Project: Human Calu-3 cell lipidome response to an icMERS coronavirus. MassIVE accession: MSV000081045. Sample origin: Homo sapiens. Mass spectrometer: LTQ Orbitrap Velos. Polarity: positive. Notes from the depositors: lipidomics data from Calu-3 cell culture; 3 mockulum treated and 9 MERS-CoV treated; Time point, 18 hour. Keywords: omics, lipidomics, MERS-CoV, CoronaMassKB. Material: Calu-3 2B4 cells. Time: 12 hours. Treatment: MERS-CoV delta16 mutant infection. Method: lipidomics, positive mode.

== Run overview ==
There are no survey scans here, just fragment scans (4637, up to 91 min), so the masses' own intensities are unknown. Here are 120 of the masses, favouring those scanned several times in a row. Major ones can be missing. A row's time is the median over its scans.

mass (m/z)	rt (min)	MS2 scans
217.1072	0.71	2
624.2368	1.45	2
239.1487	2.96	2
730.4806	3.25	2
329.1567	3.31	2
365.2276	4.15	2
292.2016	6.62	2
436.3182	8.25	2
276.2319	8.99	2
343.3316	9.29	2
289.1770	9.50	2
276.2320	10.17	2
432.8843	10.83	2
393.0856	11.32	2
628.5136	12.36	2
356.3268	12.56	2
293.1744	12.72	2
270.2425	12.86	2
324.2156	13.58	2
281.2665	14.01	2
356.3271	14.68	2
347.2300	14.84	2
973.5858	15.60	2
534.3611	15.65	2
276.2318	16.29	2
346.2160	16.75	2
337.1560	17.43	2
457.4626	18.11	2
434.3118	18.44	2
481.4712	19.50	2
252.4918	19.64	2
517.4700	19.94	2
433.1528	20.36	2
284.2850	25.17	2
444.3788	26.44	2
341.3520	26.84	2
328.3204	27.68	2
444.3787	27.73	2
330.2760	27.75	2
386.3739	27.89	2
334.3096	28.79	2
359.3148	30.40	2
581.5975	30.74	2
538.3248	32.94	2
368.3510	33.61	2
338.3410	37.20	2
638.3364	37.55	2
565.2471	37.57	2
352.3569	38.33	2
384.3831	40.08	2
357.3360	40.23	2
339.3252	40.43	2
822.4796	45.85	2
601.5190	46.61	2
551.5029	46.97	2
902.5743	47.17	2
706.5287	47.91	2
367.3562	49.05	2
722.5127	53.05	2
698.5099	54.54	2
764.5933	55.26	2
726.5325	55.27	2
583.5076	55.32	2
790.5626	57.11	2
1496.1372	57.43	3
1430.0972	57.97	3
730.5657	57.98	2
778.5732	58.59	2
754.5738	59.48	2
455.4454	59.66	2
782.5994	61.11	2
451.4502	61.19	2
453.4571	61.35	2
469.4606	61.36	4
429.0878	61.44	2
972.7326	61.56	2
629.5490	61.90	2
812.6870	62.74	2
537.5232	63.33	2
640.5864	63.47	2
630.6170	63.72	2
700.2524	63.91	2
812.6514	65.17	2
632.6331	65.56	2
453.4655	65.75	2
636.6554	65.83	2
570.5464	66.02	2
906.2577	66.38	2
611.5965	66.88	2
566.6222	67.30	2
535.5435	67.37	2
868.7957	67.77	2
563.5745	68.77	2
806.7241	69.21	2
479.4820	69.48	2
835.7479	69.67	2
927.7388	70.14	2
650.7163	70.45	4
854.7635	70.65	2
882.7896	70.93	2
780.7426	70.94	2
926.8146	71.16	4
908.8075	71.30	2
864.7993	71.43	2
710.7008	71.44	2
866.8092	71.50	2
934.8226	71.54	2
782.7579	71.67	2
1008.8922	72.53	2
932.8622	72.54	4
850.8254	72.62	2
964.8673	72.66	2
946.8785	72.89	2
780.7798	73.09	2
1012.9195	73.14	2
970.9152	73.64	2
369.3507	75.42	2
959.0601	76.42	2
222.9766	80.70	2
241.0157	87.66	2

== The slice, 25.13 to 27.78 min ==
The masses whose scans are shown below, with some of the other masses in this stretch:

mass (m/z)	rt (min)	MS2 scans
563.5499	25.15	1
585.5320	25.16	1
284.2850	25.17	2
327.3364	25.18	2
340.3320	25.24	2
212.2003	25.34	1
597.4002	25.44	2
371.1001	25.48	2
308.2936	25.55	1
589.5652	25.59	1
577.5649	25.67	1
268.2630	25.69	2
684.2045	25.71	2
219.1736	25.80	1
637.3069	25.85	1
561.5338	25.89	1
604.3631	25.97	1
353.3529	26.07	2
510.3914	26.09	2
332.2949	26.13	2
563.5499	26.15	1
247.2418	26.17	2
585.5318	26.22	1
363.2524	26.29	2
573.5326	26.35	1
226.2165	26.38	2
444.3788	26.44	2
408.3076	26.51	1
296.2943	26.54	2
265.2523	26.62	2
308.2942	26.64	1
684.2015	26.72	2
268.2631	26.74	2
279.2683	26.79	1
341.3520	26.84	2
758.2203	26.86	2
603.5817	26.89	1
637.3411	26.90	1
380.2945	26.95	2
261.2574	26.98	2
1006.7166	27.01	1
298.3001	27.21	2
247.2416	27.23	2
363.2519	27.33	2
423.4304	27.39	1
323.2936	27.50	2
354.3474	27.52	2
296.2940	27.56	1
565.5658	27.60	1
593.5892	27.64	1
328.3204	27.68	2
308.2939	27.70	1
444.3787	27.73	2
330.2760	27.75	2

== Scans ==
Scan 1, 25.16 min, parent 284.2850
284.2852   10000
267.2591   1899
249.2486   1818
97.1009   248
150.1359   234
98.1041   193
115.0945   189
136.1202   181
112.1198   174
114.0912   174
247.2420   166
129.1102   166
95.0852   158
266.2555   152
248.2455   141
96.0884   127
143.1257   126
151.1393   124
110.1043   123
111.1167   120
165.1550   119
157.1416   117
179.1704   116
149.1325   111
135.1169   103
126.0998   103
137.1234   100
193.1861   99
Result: Neutral losses: NH3 to 267.2591, H2O + NH3 to 249.2486.

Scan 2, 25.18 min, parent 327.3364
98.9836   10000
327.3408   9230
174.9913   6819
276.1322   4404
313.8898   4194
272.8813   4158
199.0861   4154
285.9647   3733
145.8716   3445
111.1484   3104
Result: The ion is C20H43N2O+. A better scan would help confirm this.

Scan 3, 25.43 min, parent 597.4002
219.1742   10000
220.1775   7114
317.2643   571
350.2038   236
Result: Tentatively Cn1c(=O)n(Cc2cc(C(C)(C)C)c(O)c(C(C)(C)C)c2)c(=O)n(Cc2cc(C(C)(C)C)c(O)c(C(C)(C)C)c2)c1=O (C34H49N3O5, [M+NH4]+). Another ion of the same compound would help confirm this.
Peaks: m/z 219.1742 C15H23O+

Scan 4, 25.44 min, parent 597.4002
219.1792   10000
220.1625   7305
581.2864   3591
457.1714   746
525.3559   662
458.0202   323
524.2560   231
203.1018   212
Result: Best ion formula, uncertain: C34H53N4O5+. Another ion of the same compound would help confirm this. Much of the strong signal is not assigned to this ion.

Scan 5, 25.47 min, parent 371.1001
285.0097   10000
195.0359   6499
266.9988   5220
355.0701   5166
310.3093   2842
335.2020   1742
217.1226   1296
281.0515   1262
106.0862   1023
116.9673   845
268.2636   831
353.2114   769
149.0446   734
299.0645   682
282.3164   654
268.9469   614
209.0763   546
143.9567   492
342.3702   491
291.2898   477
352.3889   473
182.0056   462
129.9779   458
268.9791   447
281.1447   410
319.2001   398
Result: Low-mass fragments fit 149.0446 C5H9O5+, 106.0862 C4H12NO2+.

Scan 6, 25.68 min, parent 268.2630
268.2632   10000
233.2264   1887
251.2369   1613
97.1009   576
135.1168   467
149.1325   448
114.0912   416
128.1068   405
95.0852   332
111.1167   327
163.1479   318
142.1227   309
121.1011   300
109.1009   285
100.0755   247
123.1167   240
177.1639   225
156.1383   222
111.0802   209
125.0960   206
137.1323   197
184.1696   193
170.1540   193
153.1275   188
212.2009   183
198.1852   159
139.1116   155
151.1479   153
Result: A weak lead: FA 17:1 amide, C17H33NO, [M+H]+.
Peaks: m/z 268.2632 C17H34NO+ (precursor); m/z 251.2369 C17H31O+ loss of NH3; m/z 233.2264 C17H29+ loss of H2O + NH3; m/z 212.2009 C13H26NO+ loss of C4H8; m/z 198.1852 C12H24NO+ loss of C5H10; m/z 184.1696 C11H22NO+ loss of C6H12; m/z 170.1540 C10H20NO+ loss of C7H14; m/z 156.1383 C9H18NO+; m/z 153.1275 C10H17O+; m/z 151.1479 C11H19+; m/z 142.1227 C8H16NO+; m/z 139.1116 C9H15O+; m/z 137.1323 C10H17+; m/z 135.1168 C10H15+; m/z 128.1068 C7H14NO+; m/z 125.0960 C8H13O+; m/z 123.1167 C9H15+; m/z 121.1011 C9H13+; m/z 114.0912 C6H12NO+; m/z 111.1167 C8H15+; m/z 111.0802 C7H11O+; m/z 109.1009 C8H13+; m/z 100.0755 C5H10NO+; m/z 97.1009 C7H13+; m/z 95.0852 C7H11+

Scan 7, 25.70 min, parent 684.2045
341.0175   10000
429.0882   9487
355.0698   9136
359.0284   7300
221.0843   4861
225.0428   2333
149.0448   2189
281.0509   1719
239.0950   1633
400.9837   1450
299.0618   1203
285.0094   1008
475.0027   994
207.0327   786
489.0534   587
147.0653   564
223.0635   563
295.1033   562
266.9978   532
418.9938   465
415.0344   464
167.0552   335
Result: Low-mass fragments fit 149.0448 C5H9O5+, 147.0653 C6H11O4+.

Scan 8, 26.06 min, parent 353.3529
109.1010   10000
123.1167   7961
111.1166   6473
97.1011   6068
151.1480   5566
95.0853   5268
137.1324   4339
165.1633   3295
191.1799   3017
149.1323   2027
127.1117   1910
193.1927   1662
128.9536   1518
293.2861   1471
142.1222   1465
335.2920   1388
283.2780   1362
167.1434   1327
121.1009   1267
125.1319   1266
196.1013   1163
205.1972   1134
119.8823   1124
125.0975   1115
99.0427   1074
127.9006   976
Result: Best ion formula, uncertain: C22H45N2O+. A better scan would help confirm this.
Peaks: m/z 191.1799 C14H23+; m/z 167.1434 C11H19O+; m/z 165.1633 C12H21+; m/z 151.1480 C11H19+; m/z 149.1323 C11H17+; m/z 142.1222 C8H16NO+; m/z 137.1324 C10H17+; m/z 127.1117 C8H15O+; m/z 125.1319 C9H17+; m/z 123.1167 C9H15+; m/z 121.1009 C9H13+; m/z 111.1166 C8H15+; m/z 109.1010 C8H13+; m/z 97.1011 C7H13+; m/z 95.0853 C7H11+

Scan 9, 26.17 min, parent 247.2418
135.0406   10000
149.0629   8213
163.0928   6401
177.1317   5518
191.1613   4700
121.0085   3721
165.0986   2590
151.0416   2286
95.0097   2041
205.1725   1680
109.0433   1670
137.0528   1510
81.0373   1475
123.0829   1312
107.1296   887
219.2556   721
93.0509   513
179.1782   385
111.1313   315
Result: The ion is C18H31+. A better scan would help confirm this. Much of the strong signal is not assigned to this ion.

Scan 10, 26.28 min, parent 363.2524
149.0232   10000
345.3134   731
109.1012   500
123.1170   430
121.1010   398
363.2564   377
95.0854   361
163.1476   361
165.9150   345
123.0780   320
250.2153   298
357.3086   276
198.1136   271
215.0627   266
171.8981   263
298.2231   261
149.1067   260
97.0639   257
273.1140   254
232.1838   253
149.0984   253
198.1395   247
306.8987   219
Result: Best ion formula, uncertain: C22H35O4+. A better scan would help confirm this.
Peaks: m/z 363.2564 C22H35O4+ (precursor); m/z 149.0232 C8H5O3+; m/z 123.1170 C9H15+; m/z 109.1012 C8H13+

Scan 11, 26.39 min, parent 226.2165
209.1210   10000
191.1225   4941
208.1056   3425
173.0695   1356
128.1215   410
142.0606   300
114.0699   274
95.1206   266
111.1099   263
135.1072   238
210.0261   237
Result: The ion is C14H28NO+. A better scan would help confirm this. Much of the strong signal is not assigned to this ion.

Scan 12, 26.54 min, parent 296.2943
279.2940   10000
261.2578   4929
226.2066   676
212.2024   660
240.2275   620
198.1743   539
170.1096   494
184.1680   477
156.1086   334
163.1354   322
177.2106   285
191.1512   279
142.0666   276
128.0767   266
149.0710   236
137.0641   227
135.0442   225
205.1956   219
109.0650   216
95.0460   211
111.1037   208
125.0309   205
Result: The ion is C19H38NO+. A better scan would help confirm this.

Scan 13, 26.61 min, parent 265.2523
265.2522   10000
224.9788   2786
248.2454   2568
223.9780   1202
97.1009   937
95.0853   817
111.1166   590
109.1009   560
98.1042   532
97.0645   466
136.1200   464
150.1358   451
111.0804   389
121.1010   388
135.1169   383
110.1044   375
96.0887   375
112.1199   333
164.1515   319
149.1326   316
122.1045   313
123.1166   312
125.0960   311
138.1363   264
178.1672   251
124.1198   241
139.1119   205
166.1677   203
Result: The ion is C18H33O+. A better scan would help confirm this.

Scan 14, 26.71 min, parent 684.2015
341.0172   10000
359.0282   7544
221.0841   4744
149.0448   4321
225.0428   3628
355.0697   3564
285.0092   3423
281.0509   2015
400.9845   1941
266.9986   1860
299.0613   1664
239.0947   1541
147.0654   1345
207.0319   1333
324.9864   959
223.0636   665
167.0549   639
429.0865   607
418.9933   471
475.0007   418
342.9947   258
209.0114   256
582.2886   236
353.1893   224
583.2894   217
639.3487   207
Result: Low-mass fragments fit 149.0448 C5H9O5+, 147.0654 C6H11O4+.

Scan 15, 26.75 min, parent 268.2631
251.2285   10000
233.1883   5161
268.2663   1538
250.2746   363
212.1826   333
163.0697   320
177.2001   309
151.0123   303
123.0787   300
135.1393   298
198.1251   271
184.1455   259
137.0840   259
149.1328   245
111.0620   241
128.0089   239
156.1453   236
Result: The ion is C17H34NO+. A better scan would help confirm this. Much of the strong signal is not assigned to this ion.

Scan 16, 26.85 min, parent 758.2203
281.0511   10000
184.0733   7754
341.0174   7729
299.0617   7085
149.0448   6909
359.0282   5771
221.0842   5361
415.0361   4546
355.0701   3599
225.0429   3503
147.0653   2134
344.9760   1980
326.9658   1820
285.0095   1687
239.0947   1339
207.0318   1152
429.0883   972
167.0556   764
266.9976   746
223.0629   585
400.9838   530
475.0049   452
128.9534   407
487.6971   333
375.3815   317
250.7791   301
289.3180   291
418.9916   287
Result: Low-mass fragments fit 149.0448 C5H9O5+, 147.0653 C6H11O4+.

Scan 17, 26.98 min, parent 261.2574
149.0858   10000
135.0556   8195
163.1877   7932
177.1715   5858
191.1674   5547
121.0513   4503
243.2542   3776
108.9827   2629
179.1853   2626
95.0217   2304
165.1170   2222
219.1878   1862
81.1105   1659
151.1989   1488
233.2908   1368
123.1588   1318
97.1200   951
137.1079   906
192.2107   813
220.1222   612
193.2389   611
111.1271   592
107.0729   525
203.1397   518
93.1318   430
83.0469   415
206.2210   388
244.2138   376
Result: The ion is C19H33+. A better scan would help confirm this. Much of the strong signal is not assigned to this ion.

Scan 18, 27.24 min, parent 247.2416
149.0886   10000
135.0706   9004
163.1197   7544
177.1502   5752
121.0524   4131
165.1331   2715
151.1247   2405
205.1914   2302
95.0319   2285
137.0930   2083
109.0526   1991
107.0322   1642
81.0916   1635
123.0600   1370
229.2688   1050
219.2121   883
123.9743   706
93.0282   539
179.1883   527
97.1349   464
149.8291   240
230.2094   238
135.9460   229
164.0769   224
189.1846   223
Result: The ion is C18H31+. A better scan would help confirm this. Much of the strong signal is not assigned to this ion.

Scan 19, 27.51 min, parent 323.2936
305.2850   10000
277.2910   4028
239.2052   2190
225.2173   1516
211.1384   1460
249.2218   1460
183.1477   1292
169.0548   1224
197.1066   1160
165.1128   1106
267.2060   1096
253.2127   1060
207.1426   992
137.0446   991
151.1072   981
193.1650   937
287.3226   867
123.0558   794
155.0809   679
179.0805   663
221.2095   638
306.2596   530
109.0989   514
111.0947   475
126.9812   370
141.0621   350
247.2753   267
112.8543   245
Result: Likely formula C21H38O2 ([M+H]+, ion C21H39O2+).

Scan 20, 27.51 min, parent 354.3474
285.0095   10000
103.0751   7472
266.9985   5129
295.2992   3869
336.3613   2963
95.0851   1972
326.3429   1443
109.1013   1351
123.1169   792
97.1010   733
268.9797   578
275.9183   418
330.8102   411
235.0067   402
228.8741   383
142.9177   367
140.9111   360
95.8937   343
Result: Low-mass fragments fit 123.1169 C9H15+, 109.1013 C8H13+, 103.0751 C5H11O2+, 97.1010 C7H13+, 95.0851 C7H11+.

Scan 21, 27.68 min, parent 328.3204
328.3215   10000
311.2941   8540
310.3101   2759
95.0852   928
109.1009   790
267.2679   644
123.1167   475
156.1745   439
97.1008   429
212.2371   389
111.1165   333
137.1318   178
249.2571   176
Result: Likely NAE 18:0, CCCCCCCCCCCCCCCCCC(=O)NCCO or a close isomer (C20H41NO2, [M+H]+). Likely class: Organonitrogen compounds.
Peaks: m/z 328.3215 C20H42NO2+ (precursor); m/z 311.2941 C20H39O2+ loss of NH3; m/z 310.3101 C20H40NO+ loss of H2O; m/z 267.2679 C18H35O+ loss of C2H7NO; m/z 212.2371 C14H30N+; m/z 156.1745 C10H22N+; m/z 123.1167 C9H15+; m/z 109.1009 C8H13+; m/z 97.1008 C7H13+; m/z 95.0852 C7H11+

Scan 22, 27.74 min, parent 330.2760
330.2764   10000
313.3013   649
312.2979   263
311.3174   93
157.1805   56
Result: The ion is C20H37NNaO+. Another ion of the same compound would help confirm this.

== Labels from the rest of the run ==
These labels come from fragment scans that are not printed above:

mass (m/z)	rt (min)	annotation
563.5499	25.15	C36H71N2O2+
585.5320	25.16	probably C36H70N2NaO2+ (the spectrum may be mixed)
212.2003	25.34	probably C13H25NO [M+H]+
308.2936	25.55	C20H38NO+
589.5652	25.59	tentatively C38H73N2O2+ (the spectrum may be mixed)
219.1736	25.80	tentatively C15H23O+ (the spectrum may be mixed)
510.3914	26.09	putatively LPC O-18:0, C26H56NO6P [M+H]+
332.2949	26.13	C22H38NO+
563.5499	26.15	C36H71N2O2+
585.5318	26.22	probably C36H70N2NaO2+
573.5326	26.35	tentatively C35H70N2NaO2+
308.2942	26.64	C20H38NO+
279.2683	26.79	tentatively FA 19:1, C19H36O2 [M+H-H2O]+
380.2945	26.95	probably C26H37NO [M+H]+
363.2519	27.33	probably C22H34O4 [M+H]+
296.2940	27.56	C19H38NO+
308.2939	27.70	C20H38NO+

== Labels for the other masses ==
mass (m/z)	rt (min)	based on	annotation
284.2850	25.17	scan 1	unassigned
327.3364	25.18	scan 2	probably C20H43N2O+
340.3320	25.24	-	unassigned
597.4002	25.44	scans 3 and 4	tentatively Cn1c(=O)n(Cc2cc(C(C)(C)C)c(O)c(C(C)(C)C)c2)c(=O)n(Cc2cc(C(C)(C)C)c(O)c(C(C)(C)C)c2)c1=O, C34H49N3O5 [M+NH4]+, usually a lab contaminant
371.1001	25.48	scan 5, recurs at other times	unassigned (perhaps background, or a peak's tail)
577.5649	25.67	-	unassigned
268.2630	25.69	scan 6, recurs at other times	tentatively FA 17:1 amide, C17H33NO [M+H]+, usually a lab contaminant (perhaps background, or a peak's tail)
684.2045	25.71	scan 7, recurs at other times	unassigned (perhaps background, or a peak's tail)
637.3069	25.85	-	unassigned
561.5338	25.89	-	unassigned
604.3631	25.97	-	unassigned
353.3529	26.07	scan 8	tentatively C22H45N2O+
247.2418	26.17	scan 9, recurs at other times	probably C18H31+ (the spectrum may be mixed) (perhaps background, or a peak's tail)
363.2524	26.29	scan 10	tentatively C22H35O4+
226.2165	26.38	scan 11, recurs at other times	probably C14H28NO+ (the spectrum may be mixed) (perhaps background, or a peak's tail)
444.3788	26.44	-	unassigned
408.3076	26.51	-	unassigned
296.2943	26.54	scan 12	probably C19H38NO+
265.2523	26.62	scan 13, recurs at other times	probably C18H33O+ (perhaps background, or a peak's tail)
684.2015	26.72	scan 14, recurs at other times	unassigned (perhaps background, or a peak's tail)
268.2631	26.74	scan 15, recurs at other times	probably C17H34NO+ (the spectrum may be mixed) (perhaps background, or a peak's tail)
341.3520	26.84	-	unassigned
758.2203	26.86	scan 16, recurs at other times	unassigned (perhaps background, or a peak's tail)
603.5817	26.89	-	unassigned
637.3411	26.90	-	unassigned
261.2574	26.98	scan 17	probably C19H33+ (the spectrum may be mixed)
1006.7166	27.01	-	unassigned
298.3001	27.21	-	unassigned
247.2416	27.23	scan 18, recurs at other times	probably C18H31+ (the spectrum may be mixed) (perhaps background, or a peak's tail)
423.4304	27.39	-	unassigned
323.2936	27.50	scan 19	probably C21H38O2 [M+H]+
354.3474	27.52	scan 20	unassigned
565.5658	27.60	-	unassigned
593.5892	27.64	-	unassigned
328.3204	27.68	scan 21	likely NAE 18:0 or an isomer, C20H41NO2 [M+H]+
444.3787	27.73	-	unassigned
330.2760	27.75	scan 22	probably C20H37NNaO+